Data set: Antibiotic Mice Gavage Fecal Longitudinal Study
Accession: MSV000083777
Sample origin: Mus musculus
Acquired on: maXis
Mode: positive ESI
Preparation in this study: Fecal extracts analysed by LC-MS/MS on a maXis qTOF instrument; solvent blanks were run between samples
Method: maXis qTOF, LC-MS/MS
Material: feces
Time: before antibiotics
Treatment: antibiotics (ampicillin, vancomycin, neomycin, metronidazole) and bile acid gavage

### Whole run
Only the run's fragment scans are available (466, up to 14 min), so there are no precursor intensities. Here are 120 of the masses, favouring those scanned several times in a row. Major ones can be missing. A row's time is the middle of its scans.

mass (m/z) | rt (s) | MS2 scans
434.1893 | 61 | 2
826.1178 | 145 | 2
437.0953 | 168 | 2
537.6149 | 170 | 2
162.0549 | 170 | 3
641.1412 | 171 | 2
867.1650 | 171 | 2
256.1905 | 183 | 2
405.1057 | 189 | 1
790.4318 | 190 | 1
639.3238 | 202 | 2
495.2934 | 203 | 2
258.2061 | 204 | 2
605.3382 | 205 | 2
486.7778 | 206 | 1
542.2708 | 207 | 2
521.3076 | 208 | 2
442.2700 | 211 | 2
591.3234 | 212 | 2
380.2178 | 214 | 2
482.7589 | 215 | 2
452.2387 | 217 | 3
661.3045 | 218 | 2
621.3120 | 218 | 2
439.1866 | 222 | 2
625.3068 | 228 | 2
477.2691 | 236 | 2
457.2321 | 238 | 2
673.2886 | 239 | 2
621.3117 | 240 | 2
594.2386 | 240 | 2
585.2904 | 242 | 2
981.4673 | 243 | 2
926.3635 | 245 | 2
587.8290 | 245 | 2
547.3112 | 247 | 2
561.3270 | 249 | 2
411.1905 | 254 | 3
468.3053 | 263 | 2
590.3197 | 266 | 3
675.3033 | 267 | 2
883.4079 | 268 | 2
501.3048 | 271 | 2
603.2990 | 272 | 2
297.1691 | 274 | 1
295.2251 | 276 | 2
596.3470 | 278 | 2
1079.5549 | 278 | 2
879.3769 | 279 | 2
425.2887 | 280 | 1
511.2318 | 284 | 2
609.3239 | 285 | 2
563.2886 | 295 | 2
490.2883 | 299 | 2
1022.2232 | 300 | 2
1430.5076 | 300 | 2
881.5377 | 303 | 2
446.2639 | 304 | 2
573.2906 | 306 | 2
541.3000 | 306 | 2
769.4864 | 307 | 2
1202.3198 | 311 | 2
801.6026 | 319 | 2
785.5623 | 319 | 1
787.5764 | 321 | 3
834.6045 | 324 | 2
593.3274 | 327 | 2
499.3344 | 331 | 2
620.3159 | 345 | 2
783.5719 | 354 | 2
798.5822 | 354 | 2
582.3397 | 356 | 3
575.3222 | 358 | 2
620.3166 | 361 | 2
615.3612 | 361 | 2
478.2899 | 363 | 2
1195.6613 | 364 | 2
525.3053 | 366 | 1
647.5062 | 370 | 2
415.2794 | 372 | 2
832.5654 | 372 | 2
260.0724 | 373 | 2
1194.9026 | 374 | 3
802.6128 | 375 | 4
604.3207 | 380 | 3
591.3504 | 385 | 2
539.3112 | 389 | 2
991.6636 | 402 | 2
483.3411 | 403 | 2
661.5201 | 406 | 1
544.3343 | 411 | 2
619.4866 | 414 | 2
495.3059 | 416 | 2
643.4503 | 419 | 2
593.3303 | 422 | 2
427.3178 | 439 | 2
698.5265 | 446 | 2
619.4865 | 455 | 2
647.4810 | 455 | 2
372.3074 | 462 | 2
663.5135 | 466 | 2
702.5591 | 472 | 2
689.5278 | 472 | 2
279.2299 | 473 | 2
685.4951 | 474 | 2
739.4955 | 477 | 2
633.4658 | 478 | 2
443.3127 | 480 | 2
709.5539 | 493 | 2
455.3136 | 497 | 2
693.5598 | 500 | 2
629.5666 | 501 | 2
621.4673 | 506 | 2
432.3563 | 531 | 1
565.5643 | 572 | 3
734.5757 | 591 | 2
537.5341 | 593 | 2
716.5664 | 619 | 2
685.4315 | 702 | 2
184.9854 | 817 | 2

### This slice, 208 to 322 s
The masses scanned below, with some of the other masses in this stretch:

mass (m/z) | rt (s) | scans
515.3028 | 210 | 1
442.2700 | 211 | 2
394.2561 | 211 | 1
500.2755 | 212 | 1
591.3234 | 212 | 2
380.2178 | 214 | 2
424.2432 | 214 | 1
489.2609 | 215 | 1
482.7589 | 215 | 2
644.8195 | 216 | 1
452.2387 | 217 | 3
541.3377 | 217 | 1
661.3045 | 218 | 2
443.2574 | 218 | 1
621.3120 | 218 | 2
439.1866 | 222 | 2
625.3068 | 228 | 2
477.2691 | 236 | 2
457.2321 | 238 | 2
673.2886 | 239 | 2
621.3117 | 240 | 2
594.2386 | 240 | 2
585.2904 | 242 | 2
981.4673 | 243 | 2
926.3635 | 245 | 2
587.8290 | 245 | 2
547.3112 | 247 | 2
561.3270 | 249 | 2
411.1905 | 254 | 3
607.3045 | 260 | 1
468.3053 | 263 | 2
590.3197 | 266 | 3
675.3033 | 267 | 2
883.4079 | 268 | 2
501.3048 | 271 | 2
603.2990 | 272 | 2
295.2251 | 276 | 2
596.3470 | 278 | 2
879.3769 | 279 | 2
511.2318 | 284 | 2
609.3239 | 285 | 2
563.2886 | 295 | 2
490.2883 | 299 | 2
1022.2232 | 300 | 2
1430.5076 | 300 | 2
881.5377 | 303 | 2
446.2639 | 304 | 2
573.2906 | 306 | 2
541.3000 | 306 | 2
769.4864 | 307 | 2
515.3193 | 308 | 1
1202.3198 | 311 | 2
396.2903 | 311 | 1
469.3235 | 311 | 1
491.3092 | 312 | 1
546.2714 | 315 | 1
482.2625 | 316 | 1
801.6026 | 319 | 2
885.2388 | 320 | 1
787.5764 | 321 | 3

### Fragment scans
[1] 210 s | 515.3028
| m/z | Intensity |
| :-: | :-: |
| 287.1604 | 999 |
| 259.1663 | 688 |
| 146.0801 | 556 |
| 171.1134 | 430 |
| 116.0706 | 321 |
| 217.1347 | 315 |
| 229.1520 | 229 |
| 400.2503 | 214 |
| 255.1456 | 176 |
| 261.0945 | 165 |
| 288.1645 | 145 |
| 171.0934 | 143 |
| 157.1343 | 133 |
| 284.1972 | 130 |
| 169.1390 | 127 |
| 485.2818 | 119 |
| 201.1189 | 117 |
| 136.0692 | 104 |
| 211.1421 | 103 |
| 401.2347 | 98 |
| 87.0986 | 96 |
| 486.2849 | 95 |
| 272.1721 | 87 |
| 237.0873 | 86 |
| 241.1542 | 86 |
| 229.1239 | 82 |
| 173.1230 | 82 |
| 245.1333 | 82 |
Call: Fragments with one fitting formula: 157.1343 C8H17N2O+, 146.0801 C6H12NO3+, 116.0706 C5H10NO2+. No confident formula. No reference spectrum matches.

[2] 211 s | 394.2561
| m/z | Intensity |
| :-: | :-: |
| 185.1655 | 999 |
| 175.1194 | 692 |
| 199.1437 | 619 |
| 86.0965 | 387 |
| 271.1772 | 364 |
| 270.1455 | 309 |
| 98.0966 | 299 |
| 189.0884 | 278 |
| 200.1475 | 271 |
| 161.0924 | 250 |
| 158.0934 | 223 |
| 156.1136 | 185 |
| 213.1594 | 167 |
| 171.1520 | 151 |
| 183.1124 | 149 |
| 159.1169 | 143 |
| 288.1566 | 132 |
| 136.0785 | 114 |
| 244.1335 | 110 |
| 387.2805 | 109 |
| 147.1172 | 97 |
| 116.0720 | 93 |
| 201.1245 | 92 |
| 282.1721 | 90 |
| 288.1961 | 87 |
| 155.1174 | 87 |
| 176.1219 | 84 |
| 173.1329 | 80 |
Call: Fragments with one fitting formula: 173.1329 C13H17+, 159.1169 C12H15+, 147.1172 C11H15+, 98.0966 C6H12N+, 86.0965 C5H12N+. No confident formula. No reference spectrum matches.

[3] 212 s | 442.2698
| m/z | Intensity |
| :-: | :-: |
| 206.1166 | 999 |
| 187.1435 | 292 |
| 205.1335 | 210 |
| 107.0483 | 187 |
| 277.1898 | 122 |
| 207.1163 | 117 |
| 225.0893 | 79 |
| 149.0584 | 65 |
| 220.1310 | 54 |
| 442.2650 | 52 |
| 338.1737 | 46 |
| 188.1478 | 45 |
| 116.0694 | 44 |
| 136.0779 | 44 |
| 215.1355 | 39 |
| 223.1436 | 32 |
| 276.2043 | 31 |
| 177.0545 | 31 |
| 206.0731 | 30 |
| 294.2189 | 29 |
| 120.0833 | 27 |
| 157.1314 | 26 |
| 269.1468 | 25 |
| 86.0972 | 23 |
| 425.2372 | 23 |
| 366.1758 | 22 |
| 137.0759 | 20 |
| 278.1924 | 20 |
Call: Ion C25H36N3O4+, likely [M+H]+ of C25H35N3O4; structure open. Class: Phenols.
Fragment ions:
- 107.0483 C7H7O+
- 116.0694 C5H10NO2+
- 187.1435 C9H19N2O2+
- 205.1335 C12H17N2O+
- 206.1166 C12H16NO2+
- 207.1163 C16H15+
- 277.1898 C16H25N2O2+ (loss of C9H11NO2)
- 338.1737 C21H24NO3+ (loss of C4H12N2O)
- 442.2650 C25H36N3O4+ precursor
Chance of each structure for C25H35N3O4 [M+H]+:
- 9% O=C(CCc1ccc(O)cc1)NCCCCNCCCNC(=O)CCc1ccc(O)cc1 (in silico)
- 8% NCCCCN(CCCNC(=O)CCc1ccc(O)cc1)C(=O)CCc1ccc(O)cc1 (in silico)
- 83% other

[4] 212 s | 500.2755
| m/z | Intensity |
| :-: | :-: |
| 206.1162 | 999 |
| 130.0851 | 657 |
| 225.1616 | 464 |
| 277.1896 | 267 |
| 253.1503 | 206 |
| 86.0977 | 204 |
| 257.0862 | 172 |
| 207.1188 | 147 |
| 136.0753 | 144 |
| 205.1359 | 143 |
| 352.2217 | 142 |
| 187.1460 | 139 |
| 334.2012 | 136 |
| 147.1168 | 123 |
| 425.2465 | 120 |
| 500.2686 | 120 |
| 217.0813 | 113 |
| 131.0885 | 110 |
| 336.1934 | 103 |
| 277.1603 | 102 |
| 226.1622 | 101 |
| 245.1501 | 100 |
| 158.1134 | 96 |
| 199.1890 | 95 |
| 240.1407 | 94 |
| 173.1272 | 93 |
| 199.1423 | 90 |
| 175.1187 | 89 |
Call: Tentative composition C27H38N3O6+.
Fragment ions:
- 130.0851 C6H12NO2+
- 136.0753 C8H10NO+
- 147.1168 C11H15+
- 173.1272 C8H17N2O2+
- 206.1162 C12H16NO2+
- 217.0813 C8H13N2O5+
- 245.1501 C11H21N2O4+
- 277.1896 C16H25N2O2+
- 334.2012 C19H28NO4+ (loss of C8H10N2O2)
- 352.2217 C18H30N3O4+ (loss of C9H8O2)
Chance of each structure for C27H37N3O6 [M+H]+:
- 13% O=C(CO)NCCCCN(CCCNC(=O)CCc1ccc(O)cc1)C(=O)CCc1ccc(O)cc1 (in silico)
- 87% other

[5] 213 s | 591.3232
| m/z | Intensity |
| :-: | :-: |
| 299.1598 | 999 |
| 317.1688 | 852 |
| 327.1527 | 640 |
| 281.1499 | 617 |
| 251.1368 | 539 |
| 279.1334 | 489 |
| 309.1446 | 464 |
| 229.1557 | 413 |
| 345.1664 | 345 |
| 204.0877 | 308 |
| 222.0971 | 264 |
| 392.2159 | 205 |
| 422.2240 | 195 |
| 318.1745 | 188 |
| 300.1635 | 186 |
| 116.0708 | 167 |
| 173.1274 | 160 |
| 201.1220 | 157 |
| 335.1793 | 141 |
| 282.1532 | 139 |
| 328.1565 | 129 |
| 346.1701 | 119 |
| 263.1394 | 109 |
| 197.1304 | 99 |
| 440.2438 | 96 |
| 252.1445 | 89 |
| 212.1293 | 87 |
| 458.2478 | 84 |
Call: Ion C26H47N4O11+, likely [M+H]+ of C26H46N4O11; structure open.
Fragment ions:
- 116.0708 C5H10NO2+
- 173.1274 C8H17N2O2+
- 201.1220 C9H17N2O3+
- 204.0877 C11H12N2O2+•
- 222.0971 C8H16NO6+
- 229.1557 C11H21N2O3+
- 252.1445 C10H22NO6+
- 263.1394 C14H19N2O3+
- 279.1334 C14H19N2O4+
- 281.1499 C14H21N2O4+
- 299.1598 C14H23N2O5+
- 309.1446 C15H21N2O5+
- 317.1688 C14H25N2O6+
- 335.1793 C14H27N2O7+
- 345.1664 C15H25N2O7+
- 458.2478 C21H36N3O8+ (loss of C5H11NO3)

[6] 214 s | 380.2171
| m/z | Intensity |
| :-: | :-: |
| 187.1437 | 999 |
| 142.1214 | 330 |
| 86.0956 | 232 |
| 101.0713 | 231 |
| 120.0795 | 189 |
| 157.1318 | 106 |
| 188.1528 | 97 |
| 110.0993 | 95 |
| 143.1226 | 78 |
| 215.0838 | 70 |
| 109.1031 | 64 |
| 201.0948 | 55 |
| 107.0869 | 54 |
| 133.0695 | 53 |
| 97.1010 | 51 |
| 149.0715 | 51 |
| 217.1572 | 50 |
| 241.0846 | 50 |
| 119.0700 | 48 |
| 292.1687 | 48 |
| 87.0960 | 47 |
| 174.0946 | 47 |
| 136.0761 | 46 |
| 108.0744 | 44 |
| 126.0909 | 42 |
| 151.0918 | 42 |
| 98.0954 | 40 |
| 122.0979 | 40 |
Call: Ion C19H30N3O5+, likely [M+H]+ of C19H29N3O5; structure open.
Fragment ions:
- 86.0956 C5H12N+
- 97.1010 C7H13+
- 98.0954 C6H12N+
- 101.0713 C4H9N2O+
- 119.0700 C5H11O3+
- 126.0909 C7H12NO+
- 136.0761 C8H10NO+
- 142.1214 C8H16NO+
- 149.0715 C8H9N2O+
- 187.1437 C9H19N2O2+ (loss of C10H11NO3)
Chance of each structure for C19H29N3O5 [M+H]+:
- 15% Thr-Ile-Phe, CCC(C)C(NC(=O)C(N)C(C)O)C(=O)NC(Cc1ccccc1)C(=O)O
- 8% Thr-Leu-Phe, CC(C)CC(NC(=O)C(N)C(C)O)C(=O)NC(Cc1ccccc1)C(=O)O
- 3% CC(C)CC(NC(=O)C(N)CCO)C(=O)NC(Cc1ccccc1)C(=O)O (in silico)
- 74% other

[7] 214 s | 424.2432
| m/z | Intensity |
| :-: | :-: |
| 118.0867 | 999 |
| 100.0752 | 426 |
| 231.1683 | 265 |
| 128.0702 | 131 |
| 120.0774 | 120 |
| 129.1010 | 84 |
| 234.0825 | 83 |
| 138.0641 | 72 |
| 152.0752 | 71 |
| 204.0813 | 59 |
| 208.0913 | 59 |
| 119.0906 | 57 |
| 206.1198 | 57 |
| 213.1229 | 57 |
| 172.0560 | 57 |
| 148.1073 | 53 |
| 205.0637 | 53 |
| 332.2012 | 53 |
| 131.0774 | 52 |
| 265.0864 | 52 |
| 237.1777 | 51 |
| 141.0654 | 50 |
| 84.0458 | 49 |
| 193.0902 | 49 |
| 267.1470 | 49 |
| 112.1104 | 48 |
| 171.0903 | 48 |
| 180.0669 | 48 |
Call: Fragments with one fitting formula: 148.1073 C5H14N3O2+, 141.0654 C6H9N2O2+, 118.0867 C5H12NO2+. No confident formula. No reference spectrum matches.

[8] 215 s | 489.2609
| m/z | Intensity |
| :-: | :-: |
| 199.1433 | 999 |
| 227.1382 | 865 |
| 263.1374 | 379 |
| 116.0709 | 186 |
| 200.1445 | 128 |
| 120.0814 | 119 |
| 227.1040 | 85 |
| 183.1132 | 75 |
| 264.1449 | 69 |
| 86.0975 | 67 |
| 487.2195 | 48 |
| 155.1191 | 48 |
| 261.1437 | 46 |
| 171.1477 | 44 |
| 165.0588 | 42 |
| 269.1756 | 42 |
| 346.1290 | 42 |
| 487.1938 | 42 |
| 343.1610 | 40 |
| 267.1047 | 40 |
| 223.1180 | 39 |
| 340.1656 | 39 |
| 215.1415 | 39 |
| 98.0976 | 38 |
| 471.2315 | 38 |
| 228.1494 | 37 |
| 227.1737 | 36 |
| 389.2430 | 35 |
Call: Fragments with one fitting formula: 120.0814 C8H10N+, 116.0709 C5H10NO2+. No confident formula. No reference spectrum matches.

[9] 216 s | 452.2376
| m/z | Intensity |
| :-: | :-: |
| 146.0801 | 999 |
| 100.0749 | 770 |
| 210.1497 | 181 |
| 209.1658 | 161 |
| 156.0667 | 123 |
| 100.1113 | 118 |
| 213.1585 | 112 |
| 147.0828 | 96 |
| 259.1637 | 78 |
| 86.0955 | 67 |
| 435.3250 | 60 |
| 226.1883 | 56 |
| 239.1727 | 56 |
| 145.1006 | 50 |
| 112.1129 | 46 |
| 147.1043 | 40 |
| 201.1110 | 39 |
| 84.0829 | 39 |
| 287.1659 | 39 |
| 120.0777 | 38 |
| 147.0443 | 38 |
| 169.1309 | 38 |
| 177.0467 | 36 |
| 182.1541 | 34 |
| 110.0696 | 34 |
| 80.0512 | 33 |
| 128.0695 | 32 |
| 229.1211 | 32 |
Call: Ion C22H34N3O7+, likely [M+H]+ of C22H33N3O7; structure open. Class: Carboxylic acids and derivatives. This scan alone may not settle the call.
Fragment ions:
- 86.0955 C5H12N+
- 100.0749 C5H10NO+
- 100.1113 C6H14N+
- 112.1129 C7H14N+
- 145.1006 C11H13+
- 146.0801 C6H12NO3+
- 209.1658 C12H21N2O+
- 210.1497 C12H20NO2+
- 213.1585 C11H21N2O2+
- 259.1637 C12H23N2O4+ (loss of C10H11NO3)

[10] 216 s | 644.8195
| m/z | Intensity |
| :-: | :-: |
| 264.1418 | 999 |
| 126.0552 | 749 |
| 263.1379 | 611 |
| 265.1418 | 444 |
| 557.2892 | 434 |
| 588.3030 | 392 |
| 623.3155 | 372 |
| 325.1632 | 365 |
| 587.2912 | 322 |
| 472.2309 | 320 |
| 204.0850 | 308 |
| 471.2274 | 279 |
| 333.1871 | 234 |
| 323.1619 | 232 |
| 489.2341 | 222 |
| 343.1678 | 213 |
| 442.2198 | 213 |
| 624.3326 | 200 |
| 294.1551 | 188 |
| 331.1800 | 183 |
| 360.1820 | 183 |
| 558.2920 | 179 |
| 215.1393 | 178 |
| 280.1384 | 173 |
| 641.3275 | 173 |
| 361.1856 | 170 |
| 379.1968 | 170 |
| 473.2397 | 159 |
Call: Fragments with one fitting formula: 126.0552 C6H8NO2+. No confident formula. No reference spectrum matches.

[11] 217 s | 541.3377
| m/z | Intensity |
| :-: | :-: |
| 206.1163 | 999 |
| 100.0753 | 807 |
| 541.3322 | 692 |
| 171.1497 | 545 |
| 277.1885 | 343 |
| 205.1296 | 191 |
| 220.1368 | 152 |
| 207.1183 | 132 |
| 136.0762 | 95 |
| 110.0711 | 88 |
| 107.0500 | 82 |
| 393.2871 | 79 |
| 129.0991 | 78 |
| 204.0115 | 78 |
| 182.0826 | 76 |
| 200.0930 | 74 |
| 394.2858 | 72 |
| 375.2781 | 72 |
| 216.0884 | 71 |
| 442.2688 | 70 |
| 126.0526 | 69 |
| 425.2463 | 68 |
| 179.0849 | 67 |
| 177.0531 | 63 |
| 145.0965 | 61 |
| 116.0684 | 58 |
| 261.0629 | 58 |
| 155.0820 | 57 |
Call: Fragments with one fitting formula: 171.1497 C9H19N2O+, 145.0965 C6H13N2O2+, 136.0762 C8H10NO+. No confident formula. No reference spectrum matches.

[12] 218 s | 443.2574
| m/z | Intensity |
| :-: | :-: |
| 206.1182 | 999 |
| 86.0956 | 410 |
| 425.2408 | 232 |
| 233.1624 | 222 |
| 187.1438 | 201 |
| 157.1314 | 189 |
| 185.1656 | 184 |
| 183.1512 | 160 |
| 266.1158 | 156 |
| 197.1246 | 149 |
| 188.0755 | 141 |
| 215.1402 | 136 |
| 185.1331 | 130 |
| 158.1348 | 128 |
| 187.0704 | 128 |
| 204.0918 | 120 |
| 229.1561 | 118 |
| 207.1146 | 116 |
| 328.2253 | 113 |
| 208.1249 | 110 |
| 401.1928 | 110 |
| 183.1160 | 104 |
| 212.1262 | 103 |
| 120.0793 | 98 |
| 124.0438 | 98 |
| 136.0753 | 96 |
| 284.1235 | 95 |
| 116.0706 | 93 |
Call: Fragments with one fitting formula: 116.0706 C5H10NO2+, 86.0956 C5H12N+. No confident formula. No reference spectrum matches.

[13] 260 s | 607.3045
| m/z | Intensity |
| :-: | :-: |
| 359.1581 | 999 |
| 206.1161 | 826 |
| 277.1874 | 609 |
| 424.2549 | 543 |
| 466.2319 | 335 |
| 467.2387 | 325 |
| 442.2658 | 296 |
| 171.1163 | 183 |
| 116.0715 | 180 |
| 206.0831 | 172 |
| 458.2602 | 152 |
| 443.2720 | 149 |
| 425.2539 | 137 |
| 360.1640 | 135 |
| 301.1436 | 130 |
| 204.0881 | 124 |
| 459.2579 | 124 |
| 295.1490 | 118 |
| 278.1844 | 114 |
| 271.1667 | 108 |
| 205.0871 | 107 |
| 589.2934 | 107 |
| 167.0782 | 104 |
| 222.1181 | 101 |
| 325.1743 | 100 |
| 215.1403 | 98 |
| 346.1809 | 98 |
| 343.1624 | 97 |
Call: Neutral losses: H2O to 589.2934. Fragments with one fitting formula: 171.1163 C13H15+, 116.0715 C5H10NO2+. No confident formula. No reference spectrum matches.

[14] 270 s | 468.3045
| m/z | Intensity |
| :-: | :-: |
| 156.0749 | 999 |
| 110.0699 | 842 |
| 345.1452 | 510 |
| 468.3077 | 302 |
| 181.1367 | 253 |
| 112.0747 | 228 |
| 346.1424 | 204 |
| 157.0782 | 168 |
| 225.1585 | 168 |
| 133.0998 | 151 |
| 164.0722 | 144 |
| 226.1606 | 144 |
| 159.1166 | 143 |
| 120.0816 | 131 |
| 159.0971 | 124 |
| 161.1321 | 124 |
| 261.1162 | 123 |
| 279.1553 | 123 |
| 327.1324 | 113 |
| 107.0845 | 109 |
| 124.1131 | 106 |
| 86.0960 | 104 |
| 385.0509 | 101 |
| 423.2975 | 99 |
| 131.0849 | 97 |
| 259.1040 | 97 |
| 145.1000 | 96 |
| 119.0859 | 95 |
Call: Tentative composition C24H42N3O6+. This scan alone may not settle the call.

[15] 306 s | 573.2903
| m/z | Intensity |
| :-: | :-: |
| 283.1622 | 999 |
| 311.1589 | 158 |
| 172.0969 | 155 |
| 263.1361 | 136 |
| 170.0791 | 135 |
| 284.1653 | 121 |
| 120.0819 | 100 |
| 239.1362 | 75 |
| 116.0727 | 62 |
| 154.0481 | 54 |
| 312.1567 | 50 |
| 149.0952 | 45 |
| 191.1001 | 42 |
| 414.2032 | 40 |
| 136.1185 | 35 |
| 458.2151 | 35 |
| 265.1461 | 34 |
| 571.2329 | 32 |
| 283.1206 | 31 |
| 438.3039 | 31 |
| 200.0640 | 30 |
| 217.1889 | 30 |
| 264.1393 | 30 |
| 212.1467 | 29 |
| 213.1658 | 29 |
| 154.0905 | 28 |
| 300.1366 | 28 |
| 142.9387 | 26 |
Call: Tentative composition C29H41N4O8+. This scan alone may not settle the call.
Fragment ions:
- 149.0952 C10H13O+
- 170.0791 C6H10N4O2+•
- 172.0969 C8H14NO3+
- 311.1589 C15H23N2O5+

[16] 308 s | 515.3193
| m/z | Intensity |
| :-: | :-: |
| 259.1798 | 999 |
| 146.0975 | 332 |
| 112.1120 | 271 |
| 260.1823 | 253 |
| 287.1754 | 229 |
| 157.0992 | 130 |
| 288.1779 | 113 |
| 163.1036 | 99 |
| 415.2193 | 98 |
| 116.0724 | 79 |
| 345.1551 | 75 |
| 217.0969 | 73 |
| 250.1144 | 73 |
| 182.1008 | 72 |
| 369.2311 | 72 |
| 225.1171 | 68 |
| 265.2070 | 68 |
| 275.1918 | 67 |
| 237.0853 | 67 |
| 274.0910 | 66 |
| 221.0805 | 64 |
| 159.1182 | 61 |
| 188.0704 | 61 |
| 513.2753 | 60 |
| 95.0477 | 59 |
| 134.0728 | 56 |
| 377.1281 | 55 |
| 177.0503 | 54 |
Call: Tentative composition C28H43N4O5+. This scan alone may not settle the call.
Fragment ions:
- 112.1120 C7H14N+
- 177.0503 C5H9N2O5+
- 188.0704 C11H10NO2+
- 217.0969 C12H13N2O2+
- 237.0853 C11H13N2O4+
- 259.1798 C16H23N2O+
- 287.1754 C17H23N2O2+
- 345.1551 C17H21N4O4+ (loss of C11H22O)
- 369.2311 C26H29N2+
Chance of each structure for C28H42N4O5 [M+H]+:
- 13% CC(C)CC1NCCN(C(Cc2ccccc2)C(=O)N2CCC(CC(N)=O)C2C(=O)OC(C)(C)C)C1=O
- 87% other

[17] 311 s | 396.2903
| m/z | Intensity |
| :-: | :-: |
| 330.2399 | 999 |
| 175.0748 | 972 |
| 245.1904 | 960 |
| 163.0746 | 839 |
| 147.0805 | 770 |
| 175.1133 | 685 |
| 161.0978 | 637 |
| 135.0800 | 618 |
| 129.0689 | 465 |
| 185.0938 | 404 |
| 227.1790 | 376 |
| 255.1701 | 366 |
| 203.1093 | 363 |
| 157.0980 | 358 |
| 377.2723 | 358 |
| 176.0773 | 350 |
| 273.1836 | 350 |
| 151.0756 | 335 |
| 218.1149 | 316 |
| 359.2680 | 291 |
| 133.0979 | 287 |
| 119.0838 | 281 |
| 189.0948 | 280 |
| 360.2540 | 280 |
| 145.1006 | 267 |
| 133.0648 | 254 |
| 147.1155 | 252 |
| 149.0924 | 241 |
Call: Fragments with one fitting formula: 145.1006 C11H13+, 129.0689 C10H9+. No confident formula. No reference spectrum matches.

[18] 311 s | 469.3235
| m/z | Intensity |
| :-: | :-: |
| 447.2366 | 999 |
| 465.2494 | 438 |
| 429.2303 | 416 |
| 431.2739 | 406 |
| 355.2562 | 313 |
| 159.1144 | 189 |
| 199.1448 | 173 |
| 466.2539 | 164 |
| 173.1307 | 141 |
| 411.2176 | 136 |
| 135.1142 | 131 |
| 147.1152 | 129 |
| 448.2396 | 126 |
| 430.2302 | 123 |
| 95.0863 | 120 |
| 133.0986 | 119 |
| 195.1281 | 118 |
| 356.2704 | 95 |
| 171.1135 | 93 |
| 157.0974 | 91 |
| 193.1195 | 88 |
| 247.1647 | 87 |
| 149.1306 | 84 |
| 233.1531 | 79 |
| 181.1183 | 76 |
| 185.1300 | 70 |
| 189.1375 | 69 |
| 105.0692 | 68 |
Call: Fragments with one fitting formula: 105.0692 C8H9+, 95.0863 C7H11+. No confident formula. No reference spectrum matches.

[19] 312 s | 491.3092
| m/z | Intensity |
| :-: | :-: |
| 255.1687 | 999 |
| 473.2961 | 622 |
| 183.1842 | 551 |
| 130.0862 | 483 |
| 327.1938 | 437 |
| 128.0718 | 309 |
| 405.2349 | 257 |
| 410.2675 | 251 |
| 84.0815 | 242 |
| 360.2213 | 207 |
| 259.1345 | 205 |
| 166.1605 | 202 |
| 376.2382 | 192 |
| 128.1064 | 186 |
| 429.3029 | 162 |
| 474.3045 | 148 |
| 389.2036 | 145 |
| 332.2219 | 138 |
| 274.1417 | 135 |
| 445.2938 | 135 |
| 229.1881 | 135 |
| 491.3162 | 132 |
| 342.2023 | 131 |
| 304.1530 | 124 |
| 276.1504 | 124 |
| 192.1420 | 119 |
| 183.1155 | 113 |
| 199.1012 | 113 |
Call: Tentative composition C27H43N2O6+. This scan alone may not settle the call.
Fragment ions:
- 84.0815 C5H10N+
- 128.1064 C7H14NO+
- 130.0862 C6H12NO2+
- 183.1155 C14H15+
- 183.1842 C11H23N2+
- 255.1687 C13H23N2O3+
- 259.1345 C19H17N+•
- 274.1417 C16H20NO3+
- 304.1530 C17H22NO4+ (loss of C10H21NO2)
- 327.1938 C21H27O3+ (loss of C6H16N2O3)
- 332.2219 C20H30NO3+ (loss of C7H13NO3)
- 342.2023 C18H30O6+•
- 360.2213 C24H28N2O+•
- 376.2382 C26H32O2+•
- 410.2675 C26H36NO3+
- 491.3162 C27H43N2O6+ precursor
Chance of each structure for C27H42N2O6 [M+H]+:
- 15% CC12CCC(=O)C=C1CCC1C2C(O)CC2(C)C1CCC2(O)C(=O)COC(=O)C(N)CCCCN
- 85% other

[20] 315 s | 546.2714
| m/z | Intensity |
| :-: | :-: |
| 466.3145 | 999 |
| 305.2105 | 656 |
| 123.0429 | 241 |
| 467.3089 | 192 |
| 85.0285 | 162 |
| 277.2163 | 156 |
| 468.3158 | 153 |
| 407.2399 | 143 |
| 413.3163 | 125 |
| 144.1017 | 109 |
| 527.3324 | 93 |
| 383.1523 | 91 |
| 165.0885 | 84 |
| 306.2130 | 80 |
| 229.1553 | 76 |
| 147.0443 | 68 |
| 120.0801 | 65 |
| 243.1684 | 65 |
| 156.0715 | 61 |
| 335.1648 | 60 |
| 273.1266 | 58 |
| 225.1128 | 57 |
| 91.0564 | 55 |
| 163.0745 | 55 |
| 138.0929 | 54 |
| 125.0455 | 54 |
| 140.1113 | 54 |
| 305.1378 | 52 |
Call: Ion C26H44NO9S+, likely [M+H]+ of C26H43NO9S; structure open. This scan alone may not settle the call.
Fragment ions:
- 85.0285 C4H5O2+
- 120.0801 C8H10N+
- 123.0429 C7H7O2+
- 144.1017 C7H14NO2+
- 147.0443 C9H7O2+
- 163.0745 C10H11O2+
- 225.1128 C12H17O4+
- 273.1266 C20H17O+
- 277.2163 C18H29O2+
- 305.1378 C17H21O5+
- 305.2105 C19H29O3+
- 383.1523 C19H27O6S+ (loss of C7H17NO3)
- 407.2399 C23H35O6+ (loss of C3H9NO3S)
- 466.3145 C26H44NO6+ (loss of SO3)
Chance of each structure for C26H43NO9S [M+H]+:
- 18% C[N+](C)(C)CC(CC(=O)[O-])OC(=O)CCCCCCCCCCCCc1cc(O)cc(OS(=O)(=O)O)c1 (in silico)
- 82% other

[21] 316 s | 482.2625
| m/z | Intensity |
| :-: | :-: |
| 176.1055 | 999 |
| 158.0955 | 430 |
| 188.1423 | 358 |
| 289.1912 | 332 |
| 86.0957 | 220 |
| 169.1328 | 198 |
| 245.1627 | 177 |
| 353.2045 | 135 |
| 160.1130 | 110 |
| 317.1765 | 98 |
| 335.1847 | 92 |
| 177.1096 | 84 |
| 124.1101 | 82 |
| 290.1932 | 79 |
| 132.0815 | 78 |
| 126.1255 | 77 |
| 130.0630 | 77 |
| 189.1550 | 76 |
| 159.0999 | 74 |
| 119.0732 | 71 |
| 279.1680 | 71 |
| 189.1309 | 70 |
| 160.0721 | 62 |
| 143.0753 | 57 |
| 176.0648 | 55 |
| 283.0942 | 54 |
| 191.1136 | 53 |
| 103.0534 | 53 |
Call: Fragments with one fitting formula: 158.0955 C11H12N+, 132.0815 C9H10N+, 103.0534 C8H7+, 86.0957 C5H12N+. No confident formula. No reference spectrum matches.

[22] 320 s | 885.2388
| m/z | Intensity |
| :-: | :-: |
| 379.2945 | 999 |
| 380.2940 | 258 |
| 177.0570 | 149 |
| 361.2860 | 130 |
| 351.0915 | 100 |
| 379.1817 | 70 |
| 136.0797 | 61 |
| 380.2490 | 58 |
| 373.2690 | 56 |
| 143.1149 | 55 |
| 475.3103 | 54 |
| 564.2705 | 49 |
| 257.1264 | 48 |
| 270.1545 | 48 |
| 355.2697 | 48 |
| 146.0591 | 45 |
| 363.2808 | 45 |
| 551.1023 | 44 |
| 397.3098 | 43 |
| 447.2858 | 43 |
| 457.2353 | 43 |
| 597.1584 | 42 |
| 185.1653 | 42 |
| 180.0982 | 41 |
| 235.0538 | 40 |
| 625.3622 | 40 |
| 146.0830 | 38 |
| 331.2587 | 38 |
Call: Tentative composition C40H46NaO21+. This scan alone may not settle the call.

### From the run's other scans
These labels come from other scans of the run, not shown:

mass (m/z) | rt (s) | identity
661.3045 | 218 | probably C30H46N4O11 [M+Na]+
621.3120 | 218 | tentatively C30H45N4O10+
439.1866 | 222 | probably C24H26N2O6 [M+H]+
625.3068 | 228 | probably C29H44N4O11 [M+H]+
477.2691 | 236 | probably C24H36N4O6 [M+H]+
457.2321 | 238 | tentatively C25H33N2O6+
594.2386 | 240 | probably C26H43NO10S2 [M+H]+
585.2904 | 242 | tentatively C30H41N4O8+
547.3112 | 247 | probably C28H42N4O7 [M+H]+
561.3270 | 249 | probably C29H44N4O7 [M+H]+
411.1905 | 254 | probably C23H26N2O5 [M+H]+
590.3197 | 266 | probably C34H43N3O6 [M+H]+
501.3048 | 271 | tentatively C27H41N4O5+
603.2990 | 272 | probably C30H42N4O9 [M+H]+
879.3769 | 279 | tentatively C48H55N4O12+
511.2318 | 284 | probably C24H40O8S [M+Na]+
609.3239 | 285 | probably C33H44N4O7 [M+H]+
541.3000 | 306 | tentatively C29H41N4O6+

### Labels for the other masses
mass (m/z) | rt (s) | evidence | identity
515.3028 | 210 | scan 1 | no label
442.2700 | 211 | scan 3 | probably C25H35N3O4 [M+H]+
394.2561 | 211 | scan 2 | no label
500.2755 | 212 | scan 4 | tentatively C27H38N3O6+
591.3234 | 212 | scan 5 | probably C26H46N4O11 [M+H]+
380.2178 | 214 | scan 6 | probably C19H29N3O5 [M+H]+
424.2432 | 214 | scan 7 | no label
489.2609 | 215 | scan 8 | no label
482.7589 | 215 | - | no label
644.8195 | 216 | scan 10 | no label
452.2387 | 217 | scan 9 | probably C22H33N3O7 [M+H]+
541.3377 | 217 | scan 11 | no label
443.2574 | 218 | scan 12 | no label
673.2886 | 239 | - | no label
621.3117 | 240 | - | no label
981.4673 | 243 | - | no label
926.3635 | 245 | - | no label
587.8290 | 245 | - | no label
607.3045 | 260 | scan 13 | no label
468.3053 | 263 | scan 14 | tentatively C24H42N3O6+
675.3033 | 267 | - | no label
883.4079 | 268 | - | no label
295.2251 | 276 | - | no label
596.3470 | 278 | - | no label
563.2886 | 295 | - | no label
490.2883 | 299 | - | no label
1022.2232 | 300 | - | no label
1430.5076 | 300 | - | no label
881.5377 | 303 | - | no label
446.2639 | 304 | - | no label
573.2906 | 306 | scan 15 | tentatively C29H41N4O8+
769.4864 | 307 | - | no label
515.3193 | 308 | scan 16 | tentatively C28H43N4O5+
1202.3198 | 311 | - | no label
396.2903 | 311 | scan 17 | no label
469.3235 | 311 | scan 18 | no label
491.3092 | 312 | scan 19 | tentatively C27H43N2O6+
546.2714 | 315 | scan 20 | probably C26H43NO9S [M+H]+
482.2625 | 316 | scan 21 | no label
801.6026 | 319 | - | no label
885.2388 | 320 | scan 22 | tentatively C40H46NaO21+
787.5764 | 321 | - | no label